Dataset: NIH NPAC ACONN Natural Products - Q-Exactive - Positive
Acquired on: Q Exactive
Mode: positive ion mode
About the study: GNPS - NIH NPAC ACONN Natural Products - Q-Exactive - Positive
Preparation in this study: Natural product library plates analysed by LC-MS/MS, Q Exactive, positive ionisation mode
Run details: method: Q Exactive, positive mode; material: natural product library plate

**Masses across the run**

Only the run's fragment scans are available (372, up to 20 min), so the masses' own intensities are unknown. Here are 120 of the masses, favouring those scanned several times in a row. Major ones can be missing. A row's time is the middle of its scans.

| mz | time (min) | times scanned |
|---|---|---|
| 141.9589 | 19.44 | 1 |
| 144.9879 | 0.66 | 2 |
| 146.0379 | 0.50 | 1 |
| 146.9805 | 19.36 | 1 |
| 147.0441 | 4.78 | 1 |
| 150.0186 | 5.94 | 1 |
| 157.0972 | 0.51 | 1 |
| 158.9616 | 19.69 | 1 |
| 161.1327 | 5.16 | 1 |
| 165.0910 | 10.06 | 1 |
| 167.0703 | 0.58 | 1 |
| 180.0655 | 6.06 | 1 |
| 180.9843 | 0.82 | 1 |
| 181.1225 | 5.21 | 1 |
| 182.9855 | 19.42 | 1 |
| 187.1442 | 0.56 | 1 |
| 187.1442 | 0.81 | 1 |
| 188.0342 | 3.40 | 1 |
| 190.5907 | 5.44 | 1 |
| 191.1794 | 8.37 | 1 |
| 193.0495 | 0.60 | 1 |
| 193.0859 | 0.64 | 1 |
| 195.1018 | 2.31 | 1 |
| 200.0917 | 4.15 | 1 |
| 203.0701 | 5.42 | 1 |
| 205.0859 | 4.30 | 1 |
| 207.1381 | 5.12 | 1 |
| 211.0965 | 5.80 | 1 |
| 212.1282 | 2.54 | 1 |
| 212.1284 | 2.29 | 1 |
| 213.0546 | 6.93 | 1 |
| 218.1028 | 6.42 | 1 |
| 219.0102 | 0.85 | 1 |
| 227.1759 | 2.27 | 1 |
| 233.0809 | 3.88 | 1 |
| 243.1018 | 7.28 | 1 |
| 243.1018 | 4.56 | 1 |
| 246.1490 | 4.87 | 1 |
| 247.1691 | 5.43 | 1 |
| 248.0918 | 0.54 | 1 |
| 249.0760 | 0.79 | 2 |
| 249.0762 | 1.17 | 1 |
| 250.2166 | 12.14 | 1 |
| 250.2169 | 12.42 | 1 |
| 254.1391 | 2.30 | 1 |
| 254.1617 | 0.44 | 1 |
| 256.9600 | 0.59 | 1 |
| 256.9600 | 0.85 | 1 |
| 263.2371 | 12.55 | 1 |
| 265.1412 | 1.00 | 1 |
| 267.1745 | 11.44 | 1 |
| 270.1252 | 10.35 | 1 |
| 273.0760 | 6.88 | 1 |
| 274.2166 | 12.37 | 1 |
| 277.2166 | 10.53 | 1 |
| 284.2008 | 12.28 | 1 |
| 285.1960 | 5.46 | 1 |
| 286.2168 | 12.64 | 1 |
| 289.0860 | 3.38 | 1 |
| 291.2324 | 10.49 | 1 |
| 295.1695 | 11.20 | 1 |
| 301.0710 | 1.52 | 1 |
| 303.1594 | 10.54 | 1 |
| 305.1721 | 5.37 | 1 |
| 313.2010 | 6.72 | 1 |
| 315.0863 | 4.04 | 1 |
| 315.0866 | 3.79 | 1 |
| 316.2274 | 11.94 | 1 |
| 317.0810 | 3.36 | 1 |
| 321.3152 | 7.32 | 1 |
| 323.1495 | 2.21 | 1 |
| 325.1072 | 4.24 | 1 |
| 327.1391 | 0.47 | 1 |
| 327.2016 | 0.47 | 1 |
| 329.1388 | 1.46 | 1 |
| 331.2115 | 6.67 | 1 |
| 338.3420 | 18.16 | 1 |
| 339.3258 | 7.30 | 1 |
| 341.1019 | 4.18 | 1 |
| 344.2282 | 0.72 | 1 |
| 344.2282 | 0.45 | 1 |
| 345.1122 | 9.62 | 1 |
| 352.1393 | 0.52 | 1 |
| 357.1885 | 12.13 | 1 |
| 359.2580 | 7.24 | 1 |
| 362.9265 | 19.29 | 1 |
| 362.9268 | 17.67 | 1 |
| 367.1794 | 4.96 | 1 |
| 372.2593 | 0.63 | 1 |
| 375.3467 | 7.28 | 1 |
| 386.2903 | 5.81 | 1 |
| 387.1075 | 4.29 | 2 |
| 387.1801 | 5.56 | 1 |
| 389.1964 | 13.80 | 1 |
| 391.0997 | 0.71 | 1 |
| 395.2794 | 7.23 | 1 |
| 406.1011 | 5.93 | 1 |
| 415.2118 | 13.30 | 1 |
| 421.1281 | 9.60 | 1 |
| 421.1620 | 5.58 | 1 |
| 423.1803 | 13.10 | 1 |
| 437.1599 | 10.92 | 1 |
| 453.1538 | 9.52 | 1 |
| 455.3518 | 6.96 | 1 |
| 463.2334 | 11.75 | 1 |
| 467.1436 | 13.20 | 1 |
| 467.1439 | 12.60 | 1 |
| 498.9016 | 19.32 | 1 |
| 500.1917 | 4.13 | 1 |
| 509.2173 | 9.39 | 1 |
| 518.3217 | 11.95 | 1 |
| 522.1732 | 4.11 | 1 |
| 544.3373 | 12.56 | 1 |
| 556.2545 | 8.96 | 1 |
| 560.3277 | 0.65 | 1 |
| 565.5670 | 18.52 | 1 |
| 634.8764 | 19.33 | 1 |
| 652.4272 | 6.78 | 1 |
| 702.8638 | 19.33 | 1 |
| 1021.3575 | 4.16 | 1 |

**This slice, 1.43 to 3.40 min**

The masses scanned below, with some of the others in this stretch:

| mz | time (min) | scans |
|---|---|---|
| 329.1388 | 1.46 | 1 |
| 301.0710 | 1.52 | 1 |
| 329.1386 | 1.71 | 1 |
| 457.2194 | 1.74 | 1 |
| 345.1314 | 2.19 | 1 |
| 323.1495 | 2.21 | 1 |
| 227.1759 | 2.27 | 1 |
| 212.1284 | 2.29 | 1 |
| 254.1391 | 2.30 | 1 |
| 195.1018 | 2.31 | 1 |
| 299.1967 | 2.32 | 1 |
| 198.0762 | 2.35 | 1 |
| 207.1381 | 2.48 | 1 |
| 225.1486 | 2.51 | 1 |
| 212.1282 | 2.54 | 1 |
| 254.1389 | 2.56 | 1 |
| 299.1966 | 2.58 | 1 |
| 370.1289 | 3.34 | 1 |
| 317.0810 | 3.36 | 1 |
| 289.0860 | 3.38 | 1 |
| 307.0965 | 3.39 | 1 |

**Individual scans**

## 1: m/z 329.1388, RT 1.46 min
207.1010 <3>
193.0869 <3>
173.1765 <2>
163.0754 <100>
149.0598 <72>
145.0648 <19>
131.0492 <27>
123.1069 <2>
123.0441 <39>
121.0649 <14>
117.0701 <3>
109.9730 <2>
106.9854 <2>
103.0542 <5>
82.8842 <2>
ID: Ion formula C19H21O5+; adduct and structure open. Confidence 1.00.
Candidates, with the chance of each:
- 1,7-bis(3,4-dihydroxyphenyl)-6-hydroxyheptan-3-one, O=C(CCc1ccc(O)c(O)c1)CCC(O)Cc1ccc(O)c(O)c1 as [M+H-H2O]+, p=0.29
- Hirsutanonol, O=C(CCc1ccc(O)c(O)c1)CC(O)CCc1ccc(O)c(O)c1 as [M+H-H2O]+, p=0.10
- hirsutanone, O=C(C=CCCc1ccc(O)c(O)c1)CCc1ccc(O)c(O)c1 as [M+H]+, p=0.05
- something else, p=0.56
Assigned peaks:
- 163.0754 = C10H11O2+
- 149.0598 = C9H9O2+
- 145.0648 = C10H9O+
- 131.0492 = C9H7O+
- 123.0441 = C7H7O2+
- 121.0649 = C8H9O+
- 103.0542 = C8H7+

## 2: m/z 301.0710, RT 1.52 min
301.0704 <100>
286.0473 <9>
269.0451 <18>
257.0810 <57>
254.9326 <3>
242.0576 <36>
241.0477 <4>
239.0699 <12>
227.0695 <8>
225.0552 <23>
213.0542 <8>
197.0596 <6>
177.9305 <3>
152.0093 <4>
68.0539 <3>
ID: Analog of Macrosporin (COc1cc(O)c2c(c1)C(=O)c1cc(C)c(O)cc1C2=O); mass difference +15.9949, +O. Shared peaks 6, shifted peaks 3. Likely C16H12O6, observed as [M+H]+. Treat the relationship as a lead only.
Assigned peaks:
- 301.0704 = precursor
- 286.0473 = C15H10O6+•
- 269.0451 = C15H9O5+ loss of CH4O
- 257.0810 = C15H13O4+ loss of CO2
- 242.0576 = C14H10O4+•
- 239.0699 = C15H11O3+ loss of CH2O3
- 227.0695 = C14H11O3+ loss of C2H2O3
- 225.0552 = C14H9O3+ loss of C2H4O3
- 213.0542 = C13H9O3+ loss of C3H4O3
- 197.0596 = C13H9O2+

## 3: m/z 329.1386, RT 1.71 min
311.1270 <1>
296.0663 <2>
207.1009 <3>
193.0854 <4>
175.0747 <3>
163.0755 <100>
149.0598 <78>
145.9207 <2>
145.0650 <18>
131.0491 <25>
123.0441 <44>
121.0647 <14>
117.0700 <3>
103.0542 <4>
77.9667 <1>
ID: Ion formula C19H21O5+; adduct and structure open. Confidence 1.00.
Candidates, with the chance of each:
- 1,7-bis(3,4-dihydroxyphenyl)-6-hydroxyheptan-3-one, O=C(CCc1ccc(O)c(O)c1)CCC(O)Cc1ccc(O)c(O)c1 as [M+H-H2O]+, p=0.29
- Hirsutanonol, O=C(CCc1ccc(O)c(O)c1)CC(O)CCc1ccc(O)c(O)c1 as [M+H-H2O]+, p=0.10
- hirsutanone, O=C(C=CCCc1ccc(O)c(O)c1)CCc1ccc(O)c(O)c1 as [M+H]+, p=0.05
- something else, p=0.56
Assigned peaks:
- 193.0854 = C11H13O3+
- 163.0755 = C10H11O2+
- 149.0598 = C9H9O2+
- 145.0650 = C10H9O+
- 131.0491 = C9H7O+
- 123.0441 = C7H7O2+
- 121.0647 = C8H9O+

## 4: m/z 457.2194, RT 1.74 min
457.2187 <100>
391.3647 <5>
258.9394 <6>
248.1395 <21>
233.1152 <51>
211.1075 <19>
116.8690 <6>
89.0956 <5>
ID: Unknown.

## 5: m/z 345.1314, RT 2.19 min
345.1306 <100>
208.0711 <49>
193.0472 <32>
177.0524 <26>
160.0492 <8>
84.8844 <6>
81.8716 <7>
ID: Likely COC1(C)C(O)C(=O)C(C)=C(Oc2cc(C)cc(O)c2C)C1O (C17H22O6, [M+Na]+). Confidence 0.72.
Candidates for C17H22O6 [M+Na]+, with the chance of each:
- COC1(C)C(O)C(=O)C(C)=C(Oc2cc(C)cc(O)c2C)C1O, p=0.72
- something else, p=0.28
Assigned peaks:
- 345.1306 = precursor
- 193.0472 = C8H10NaO4+
- 177.0524 = C8H10NaO3+
- 160.0492 = C8H9NaO2+•

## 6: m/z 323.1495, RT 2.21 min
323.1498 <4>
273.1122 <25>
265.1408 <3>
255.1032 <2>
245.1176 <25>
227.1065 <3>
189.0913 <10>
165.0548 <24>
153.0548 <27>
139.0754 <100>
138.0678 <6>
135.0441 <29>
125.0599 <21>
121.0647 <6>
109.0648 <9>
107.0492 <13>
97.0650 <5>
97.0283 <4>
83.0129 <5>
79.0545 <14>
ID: Elutes with scan 5, and together they fit one molecule, C17H22O6, as [M+Na]+ there and [M+H]+ here. That would make the ion C17H23O6+.
Candidates for C17H22O6 [M+H]+, with the chance of each:
- COC1(C)C(O)C(=O)C(C)=C(Oc2cc(C)cc(O)c2C)C1O, p=0.47
- Aculeatusquinone C, COC1(C)C(O)C(O)=C(C)C(=O)C1Oc1cc(C)cc(O)c1C, p=0.04
- something else, p=0.49
Assigned peaks:
- 323.1498 = precursor
- 273.1122 = C16H17O4+
- 245.1176 = C15H17O3+ loss of C2H6O3
- 189.0913 = C12H13O2+
- 165.0548 = C9H9O3+
- 153.0548 = C8H9O3+
- 139.0754 = C8H11O2+
- 135.0441 = C8H7O2+
- 125.0599 = C7H9O2+
- 121.0647 = C8H9O+
- 109.0648 = C7H9O+
- 107.0492 = C7H7O+
- 97.0650 = C6H9O+
- 83.0129 = C4H3O2+
- 79.0545 = C6H7+

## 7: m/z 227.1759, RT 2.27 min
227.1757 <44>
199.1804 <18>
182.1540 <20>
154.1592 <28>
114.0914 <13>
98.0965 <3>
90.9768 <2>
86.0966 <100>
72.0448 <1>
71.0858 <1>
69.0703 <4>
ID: Ion formula C12H23N2O2+; adduct and structure open. Confidence 1.00.
Assigned peaks:
- 227.1757 = precursor
- 199.1804 = C11H23N2O+ loss of CO
- 182.1540 = C11H20NO+ loss of CH3NO
- 154.1592 = C10H20N+ loss of C2H3NO2
- 114.0914 = C6H12NO+
- 86.0966 = C5H12N+

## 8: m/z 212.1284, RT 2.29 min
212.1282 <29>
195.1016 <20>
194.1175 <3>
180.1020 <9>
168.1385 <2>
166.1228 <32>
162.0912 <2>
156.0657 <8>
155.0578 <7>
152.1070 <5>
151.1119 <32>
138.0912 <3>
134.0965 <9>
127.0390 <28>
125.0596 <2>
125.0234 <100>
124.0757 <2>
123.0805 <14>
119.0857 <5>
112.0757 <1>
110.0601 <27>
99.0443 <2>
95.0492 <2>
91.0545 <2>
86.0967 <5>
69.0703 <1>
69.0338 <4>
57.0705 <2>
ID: Ion formula C11H18NO3+; adduct and structure open. Confidence 1.00.
Assigned peaks:
- 212.1282 = precursor
- 195.1016 = C11H15O3+ loss of NH3
- 180.1020 = C10H14NO2+ loss of CH4O
- 166.1228 = C10H16NO+ loss of CH2O2
- 156.0657 = C7H10NO3+ loss of C4H8
- 152.1070 = C9H14NO+ loss of C2H4O2
- 151.1119 = C10H15O+ loss of CH3NO2
- 134.0965 = C9H12N+ loss of C2H6O3
- 127.0390 = C6H7O3+ loss of C5H11N
- 125.0234 = C6H5O3+ loss of C5H13N
- 123.0805 = C8H11O+ loss of C3H7NO2
- 119.0857 = C9H11+ loss of C2H7NO3
- 110.0601 = C6H8NO+
- 86.0967 = C5H12N+

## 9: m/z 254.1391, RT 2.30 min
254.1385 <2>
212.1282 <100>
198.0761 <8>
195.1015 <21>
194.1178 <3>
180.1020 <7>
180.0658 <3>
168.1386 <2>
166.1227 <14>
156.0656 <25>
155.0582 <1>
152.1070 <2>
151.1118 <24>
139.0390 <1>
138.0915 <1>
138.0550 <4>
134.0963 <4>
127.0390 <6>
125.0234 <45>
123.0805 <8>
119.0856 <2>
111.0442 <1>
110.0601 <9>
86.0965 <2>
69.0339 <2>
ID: [M+H]+ of N-[1-(4-methoxy-6-oxopyran-2-yl)-2-methylbutyl]acetamide (C13H19NO4); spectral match. CCC(C)C(NC(C)=O)c1cc(OC)cc(=O)o1.
Assigned peaks:
- 254.1385 = precursor
- 212.1282 = C11H18NO3+ loss of C2H2O
- 198.0761 = C9H12NO4+ (piece *C(NC(C)=O)c1cc(OC)cc(=O)o1)
- 195.1015 = C11H15O3+ (piece *C(c1cc(OC)cc(=O)o1)C(C)CC)
- 194.1178 = C11H16NO2+ loss of C2H4O2
- 180.1020 = C10H14NO2+ loss of C3H6O2
- 180.0658 = C9H10NO3+ loss of C4H10O
- 168.1386 = C10H18NO+ loss of C3H2O3
- 166.1227 = C10H16NO+ loss of C3H4O3
- 156.0656 = C7H10NO3+ loss of C6H10O
- 152.1070 = C9H14NO+
- 151.1118 = C10H15O+
- 139.0390 = C7H7O3+
- 138.0915 = C8H12NO+
- 138.0550 = C7H8NO2+
- 134.0963 = C9H12N+
- 127.0390 = C6H7O3+ (piece *c1cc(OC)cc(=O)o1)
- 125.0234 = C6H5O3+ (piece *c1cc(OC)cc(=O)o1)
- 123.0805 = C8H11O+
- 119.0856 = C9H11+
- 111.0442 = C6H7O2+
- 110.0601 = C6H8NO+
- 86.0965 = C5H12N+
- 69.0339 = C4H5O+

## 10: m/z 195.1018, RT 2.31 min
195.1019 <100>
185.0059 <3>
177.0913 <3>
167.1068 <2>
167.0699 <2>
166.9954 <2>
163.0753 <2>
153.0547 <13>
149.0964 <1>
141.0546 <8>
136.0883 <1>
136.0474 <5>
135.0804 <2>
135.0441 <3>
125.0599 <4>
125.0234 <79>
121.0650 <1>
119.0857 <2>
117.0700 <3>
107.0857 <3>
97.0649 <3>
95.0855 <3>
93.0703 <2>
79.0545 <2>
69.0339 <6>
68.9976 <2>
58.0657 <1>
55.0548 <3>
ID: Ion formula C11H15O3+; adduct and structure open. Confidence 1.00.
Assigned peaks:
- 195.1019 = precursor
- 153.0547 = C8H9O3+ loss of C3H6
- 141.0546 = C7H9O3+ loss of C4H6
- 125.0599 = C7H9O2+ loss of C4H6O
- 125.0234 = C6H5O3+ loss of C5H10
- 117.0700 = C9H9+ loss of C2H6O3
- 97.0649 = C6H9O+ loss of C5H6O2
- 69.0339 = C4H5O+
- 55.0548 = C4H7+

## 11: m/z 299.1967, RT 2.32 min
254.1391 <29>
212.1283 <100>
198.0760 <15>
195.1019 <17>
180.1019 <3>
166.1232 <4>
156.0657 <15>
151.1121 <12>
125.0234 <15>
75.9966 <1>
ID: Ion formula probably C15H27N2O4+. Confidence 0.51.
Assigned peaks:
- 254.1391 = C13H20NO4+ loss of C2H7N
- 212.1283 = C11H18NO3+ loss of C4H9NO
- 198.0760 = C9H12NO4+
- 195.1019 = C11H15O3+
- 166.1232 = C10H16NO+
- 156.0657 = C7H10NO3+
- 151.1121 = C10H15O+
- 125.0234 = C6H5O3+

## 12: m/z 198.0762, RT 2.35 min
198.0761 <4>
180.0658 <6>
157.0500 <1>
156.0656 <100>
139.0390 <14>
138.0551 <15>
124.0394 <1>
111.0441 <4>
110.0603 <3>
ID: Ion formula C9H12NO4+; adduct and structure open. Confidence 1.00.
Assigned peaks:
- 198.0761 = precursor
- 180.0658 = C9H10NO3+ loss of H2O
- 156.0656 = C7H10NO3+ loss of C2H2O
- 139.0390 = C7H7O3+ loss of C2H5NO
- 138.0551 = C7H8NO2+ loss of C2H4O2
- 111.0441 = C6H7O2+ loss of C3H5NO2

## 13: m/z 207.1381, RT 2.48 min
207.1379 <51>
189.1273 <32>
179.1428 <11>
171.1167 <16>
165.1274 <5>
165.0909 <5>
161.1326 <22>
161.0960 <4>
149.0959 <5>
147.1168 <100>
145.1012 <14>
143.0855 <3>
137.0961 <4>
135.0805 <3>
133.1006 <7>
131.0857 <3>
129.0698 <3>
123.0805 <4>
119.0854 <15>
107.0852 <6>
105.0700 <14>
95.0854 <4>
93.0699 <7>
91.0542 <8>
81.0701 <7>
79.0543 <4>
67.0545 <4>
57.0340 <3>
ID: Ion formula C13H19O2+; adduct and structure open. Confidence 1.00.
Assigned peaks:
- 207.1379 = precursor
- 189.1273 = C13H17O+ loss of H2O
- 179.1428 = C12H19O+ loss of CO
- 171.1167 = C13H15+ loss of 2 H2O
- 165.1274 = C11H17O+ loss of C2H2O
- 165.0909 = C10H13O2+ loss of C3H6
- 161.1326 = C12H17+ loss of CH2O2
- 149.0959 = C10H13O+ loss of C3H6O
- 147.1168 = C11H15+ loss of C2H4O2
- 145.1012 = C11H13+ loss of C2H6O2
- 133.1006 = C10H13+ loss of C3H6O2
- 119.0854 = C9H11+ loss of C4H8O2
- 107.0852 = C8H11+
- 105.0700 = C8H9+
- 93.0699 = C7H9+
- 91.0542 = C7H7+
- 81.0701 = C6H9+

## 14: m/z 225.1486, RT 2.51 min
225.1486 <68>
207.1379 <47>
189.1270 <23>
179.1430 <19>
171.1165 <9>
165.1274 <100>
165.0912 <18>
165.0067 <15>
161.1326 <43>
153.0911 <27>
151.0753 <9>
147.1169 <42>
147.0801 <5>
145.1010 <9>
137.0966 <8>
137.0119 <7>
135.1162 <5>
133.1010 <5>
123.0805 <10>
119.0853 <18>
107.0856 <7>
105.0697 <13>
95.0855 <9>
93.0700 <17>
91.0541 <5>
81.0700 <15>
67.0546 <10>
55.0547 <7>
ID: Likely formula C13H20O3 ([M+H]+, ion C13H21O3+). Confidence 0.70.
Assigned peaks:
- 225.1486 = precursor
- 207.1379 = C13H19O2+ loss of H2O
- 189.1270 = C13H17O+ loss of 2 H2O
- 179.1430 = C12H19O+ loss of CH2O2
- 171.1165 = C13H15+ loss of 3 H2O
- 165.1274 = C11H17O+ loss of C2H4O2
- 165.0912 = C10H13O2+ loss of C3H8O
- 161.1326 = C12H17+ loss of CH2O2 + H2O
- 153.0911 = C9H13O2+ loss of C4H8O
- 151.0753 = C9H11O2+ loss of C4H10O
- 147.1169 = C11H15+ loss of C2H6O3
- 147.0801 = C10H11O+
- 145.1010 = C11H13+
- 137.0966 = C9H13O+ loss of C4H8O2
- 135.1162 = C10H15+ loss of C3H6O3
- 133.1010 = C10H13+ loss of C3H8O3
- 123.0805 = C8H11O+
- 119.0853 = C9H11+
- 107.0856 = C8H11+
- 105.0697 = C8H9+
- 95.0855 = C7H11+
- 93.0700 = C7H9+
- 91.0541 = C7H7+
- 81.0700 = C6H9+
- 67.0546 = C5H7+
- 55.0547 = C4H7+

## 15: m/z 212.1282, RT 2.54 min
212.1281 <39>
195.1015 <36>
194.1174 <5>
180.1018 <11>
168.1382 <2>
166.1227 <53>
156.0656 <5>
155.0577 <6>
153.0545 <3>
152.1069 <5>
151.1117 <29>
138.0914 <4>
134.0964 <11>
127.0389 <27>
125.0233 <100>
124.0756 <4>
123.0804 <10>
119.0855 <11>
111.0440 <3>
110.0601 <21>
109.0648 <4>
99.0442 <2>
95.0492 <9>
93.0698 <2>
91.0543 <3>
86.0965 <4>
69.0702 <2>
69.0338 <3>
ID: Ion formula C11H18NO3+; adduct and structure open. Confidence 1.00. Class: Pyrans.
Assigned peaks:
- 212.1281 = precursor
- 195.1015 = C11H15O3+ loss of NH3
- 194.1174 = C11H16NO2+ loss of H2O
- 180.1018 = C10H14NO2+ loss of CH4O
- 166.1227 = C10H16NO+ loss of CH2O2
- 156.0656 = C7H10NO3+ loss of C4H8
- 152.1069 = C9H14NO+ loss of C2H4O2
- 151.1117 = C10H15O+ loss of CH3NO2
- 134.0964 = C9H12N+ loss of C2H6O3
- 127.0389 = C6H7O3+ loss of C5H11N
- 125.0233 = C6H5O3+ loss of C5H13N
- 123.0804 = C8H11O+ loss of C3H7NO2
- 119.0855 = C9H11+ loss of C2H7NO3
- 110.0601 = C6H8NO+
- 109.0648 = C7H9O+
- 95.0492 = C6H7O+
- 86.0965 = C5H12N+

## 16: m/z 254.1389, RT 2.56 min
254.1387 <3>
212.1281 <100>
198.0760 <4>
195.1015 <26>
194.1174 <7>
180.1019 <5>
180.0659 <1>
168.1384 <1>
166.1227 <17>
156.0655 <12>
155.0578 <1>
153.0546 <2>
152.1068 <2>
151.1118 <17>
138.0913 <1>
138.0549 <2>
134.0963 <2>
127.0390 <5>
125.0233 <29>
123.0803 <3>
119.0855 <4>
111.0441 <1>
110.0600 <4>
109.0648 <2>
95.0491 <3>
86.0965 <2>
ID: [M+H]+, C13H19NO4, CCC(C)C(NC(C)=O)c1cc(OC)cc(=O)o1, N-[1-(4-methoxy-6-oxopyran-2-yl)-2-methylbutyl]acetamide [level 2].
Assigned peaks:
- 254.1387 = precursor
- 212.1281 = C11H18NO3+ loss of C2H2O
- 198.0760 = C9H12NO4+ (piece *C(NC(C)=O)c1cc(OC)cc(=O)o1)
- 195.1015 = C11H15O3+ (piece *C(c1cc(OC)cc(=O)o1)C(C)CC)
- 194.1174 = C11H16NO2+ loss of C2H4O2
- 180.1019 = C10H14NO2+ loss of C3H6O2
- 180.0659 = C9H10NO3+ loss of C4H10O
- 168.1384 = C10H18NO+ loss of C3H2O3
- 166.1227 = C10H16NO+ loss of C3H4O3
- 156.0655 = C7H10NO3+ loss of C6H10O
- 153.0546 = C8H9O3+
- 152.1068 = C9H14NO+
- 151.1118 = C10H15O+
- 138.0913 = C8H12NO+
- 138.0549 = C7H8NO2+
- 134.0963 = C9H12N+
- 127.0390 = C6H7O3+ (piece *c1cc(OC)cc(=O)o1)
- 125.0233 = C6H5O3+ (piece *c1cc(OC)cc(=O)o1)
- 123.0803 = C8H11O+
- 119.0855 = C9H11+
- 111.0441 = C6H7O2+
- 110.0600 = C6H8NO+
- 109.0648 = C7H9O+
- 95.0491 = C6H7O+
- 86.0965 = C5H12N+

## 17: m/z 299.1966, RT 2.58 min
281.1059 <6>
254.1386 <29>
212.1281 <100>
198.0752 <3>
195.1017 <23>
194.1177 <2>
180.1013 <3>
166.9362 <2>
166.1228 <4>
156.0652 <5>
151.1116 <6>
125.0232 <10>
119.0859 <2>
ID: Ion formula probably C15H27N2O4+. Confidence 0.51.
Assigned peaks:
- 254.1386 = C13H20NO4+ loss of C2H7N
- 212.1281 = C11H18NO3+ loss of C4H9NO
- 195.1017 = C11H15O3+
- 166.1228 = C10H16NO+
- 156.0652 = C7H10NO3+
- 151.1116 = C10H15O+
- 125.0232 = C6H5O3+

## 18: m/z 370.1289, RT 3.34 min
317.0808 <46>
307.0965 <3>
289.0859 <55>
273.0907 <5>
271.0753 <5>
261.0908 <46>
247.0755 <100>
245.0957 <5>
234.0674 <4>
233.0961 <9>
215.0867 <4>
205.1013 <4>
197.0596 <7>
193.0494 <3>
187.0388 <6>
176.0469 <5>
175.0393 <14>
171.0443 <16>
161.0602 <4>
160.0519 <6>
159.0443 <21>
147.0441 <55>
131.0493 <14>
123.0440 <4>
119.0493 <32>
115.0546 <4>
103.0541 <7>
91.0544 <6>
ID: C20H16O6, [M+NH4]+, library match (level 2). SMILES OC1C=CC(O)C23OC12C(O)C=CC31Oc2cccc3cccc(c23)O1 A positional isomer or stereoisomer could give the same spectrum.
Assigned peaks:
- 317.0808 = C20H13O4+ loss of 2 H2O + NH3
- 307.0965 = C19H15O4+ loss of CH5NO2
- 289.0859 = C19H13O3+
- 273.0907 = C19H13O2+
- 271.0753 = C19H11O2+
- 261.0908 = C18H13O2+
- 247.0755 = C17H11O2+
- 245.0957 = C18H13O+
- 233.0961 = C17H13O+
- 205.1013 = C16H13+
- 197.0596 = C13H9O2+
- 193.0494 = C10H9O4+
- 187.0388 = C11H7O3+
- 175.0393 = C10H7O3+
- 171.0443 = C11H7O2+
- 161.0602 = C10H9O2+
- 159.0443 = C10H7O2+
- 147.0441 = C9H7O2+
- 131.0493 = C9H7O+
- 123.0440 = C7H7O2+
- 119.0493 = C8H7O+
- 115.0546 = C9H7+
- 103.0541 = C8H7+
- 91.0544 = C7H7+

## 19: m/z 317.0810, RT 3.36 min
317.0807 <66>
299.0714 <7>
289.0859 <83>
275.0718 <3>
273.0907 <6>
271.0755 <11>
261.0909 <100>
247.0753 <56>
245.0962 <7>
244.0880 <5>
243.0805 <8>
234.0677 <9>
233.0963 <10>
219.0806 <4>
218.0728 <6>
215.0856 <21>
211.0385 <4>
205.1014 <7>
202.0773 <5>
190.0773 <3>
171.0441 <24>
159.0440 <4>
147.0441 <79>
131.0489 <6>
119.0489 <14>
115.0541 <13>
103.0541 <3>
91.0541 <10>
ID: Elutes with scan 18, and the two masses fit one molecule, C20H16O6, as [M+NH4]+ there and [M+H-2H2O]+ here. That would make the ion C20H13O4+.
Assigned peaks:
- 317.0807 = precursor
- 289.0859 = C19H13O3+ loss of CO
- 273.0907 = C19H13O2+ loss of CO2
- 271.0755 = C19H11O2+ loss of CH2O2
- 261.0909 = C18H13O2+ loss of C2O2
- 247.0753 = C17H11O2+ loss of C3H2O2
- 245.0962 = C18H13O+ loss of C2O3
- 243.0805 = C18H11O+ loss of C2H2O3
- 233.0963 = C17H13O+ loss of C3O3
- 219.0806 = C16H11O+ loss of C4H2O3
- 215.0856 = C17H11+
- 211.0385 = C13H7O3+
- 171.0441 = C11H7O2+
- 159.0440 = C10H7O2+
- 147.0441 = C9H7O2+
- 131.0489 = C9H7O+
- 119.0489 = C8H7O+
- 115.0541 = C9H7+

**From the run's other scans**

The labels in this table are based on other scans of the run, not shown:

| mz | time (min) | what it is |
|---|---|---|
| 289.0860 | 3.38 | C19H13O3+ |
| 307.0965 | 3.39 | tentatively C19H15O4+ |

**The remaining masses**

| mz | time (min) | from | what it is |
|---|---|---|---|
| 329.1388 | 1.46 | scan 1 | C19H21O5+ |
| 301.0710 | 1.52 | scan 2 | probably C16H12O6 [M+H]+ |
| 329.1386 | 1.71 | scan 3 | C19H21O5+ |
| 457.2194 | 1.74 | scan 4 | not assigned |
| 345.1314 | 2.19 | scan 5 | likely COC1(C)C(O)C(=O)C(C)=C(Oc2cc(C)cc(O)c2C)C1O, C17H22O6 [M+Na]+ |
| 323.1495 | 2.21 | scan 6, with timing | probably [M+H]+ of the molecule that gives 345.1314 (likely COC1(C)C(O)C(=O)C(C)=C(Oc2cc(C)cc(O)c2C)C1O) |
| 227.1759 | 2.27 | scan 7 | C12H23N2O2+ |
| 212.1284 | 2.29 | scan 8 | C11H18NO3+ |
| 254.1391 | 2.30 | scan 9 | putatively N-[1-(4-methoxy-6-oxopyran-2-yl)-2-methylbutyl]acetamide, C13H19NO4 [M+H]+ |
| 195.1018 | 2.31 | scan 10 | C11H15O3+ |
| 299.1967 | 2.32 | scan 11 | tentatively C15H27N2O4+ |
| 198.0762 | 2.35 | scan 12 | C9H12NO4+ |
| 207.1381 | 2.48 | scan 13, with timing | probably [M+H-H2O]+ of the molecule that gives 225.1486 (C13H20O3) |
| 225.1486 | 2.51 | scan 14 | probably C13H20O3 [M+H]+ |
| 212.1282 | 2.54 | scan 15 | C11H18NO3+ |
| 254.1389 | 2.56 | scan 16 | putatively N-[1-(4-methoxy-6-oxopyran-2-yl)-2-methylbutyl]acetamide, C13H19NO4 [M+H]+ |
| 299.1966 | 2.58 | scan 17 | tentatively C15H27N2O4+ |
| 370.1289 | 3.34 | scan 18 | putatively OC1C=CC(O)C23OC12C(O)C=CC31Oc2cccc3cccc(c23)O1, C20H16O6 [M+NH4]+ |
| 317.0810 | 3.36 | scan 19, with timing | probably [M+H-2H2O]+ of the molecule that gives 370.1289 (C20H16O6) |

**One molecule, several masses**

- At 2.19 min, 2 masses probably come from one molecule, likely COC1(C)C(O)C(=O)C(C)=C(Oc2cc(C)cc(O)c2C)C1O (C17H22O6): 345.1314 [M+Na]+ and 323.1495 [M+H]+.
- At 2.51 min, 2 masses probably come from one molecule, C13H20O3: 225.1486 [M+H]+ and 207.1381 [M+H-H2O]+.
- At 3.34 min, 2 masses probably come from one molecule, putatively OC1C=CC(O)C23OC12C(O)C=CC31Oc2cccc3cccc(c23)O1 (C20H16O6): 370.1289 [M+NH4]+ and 317.0810 [M+H-2H2O]+.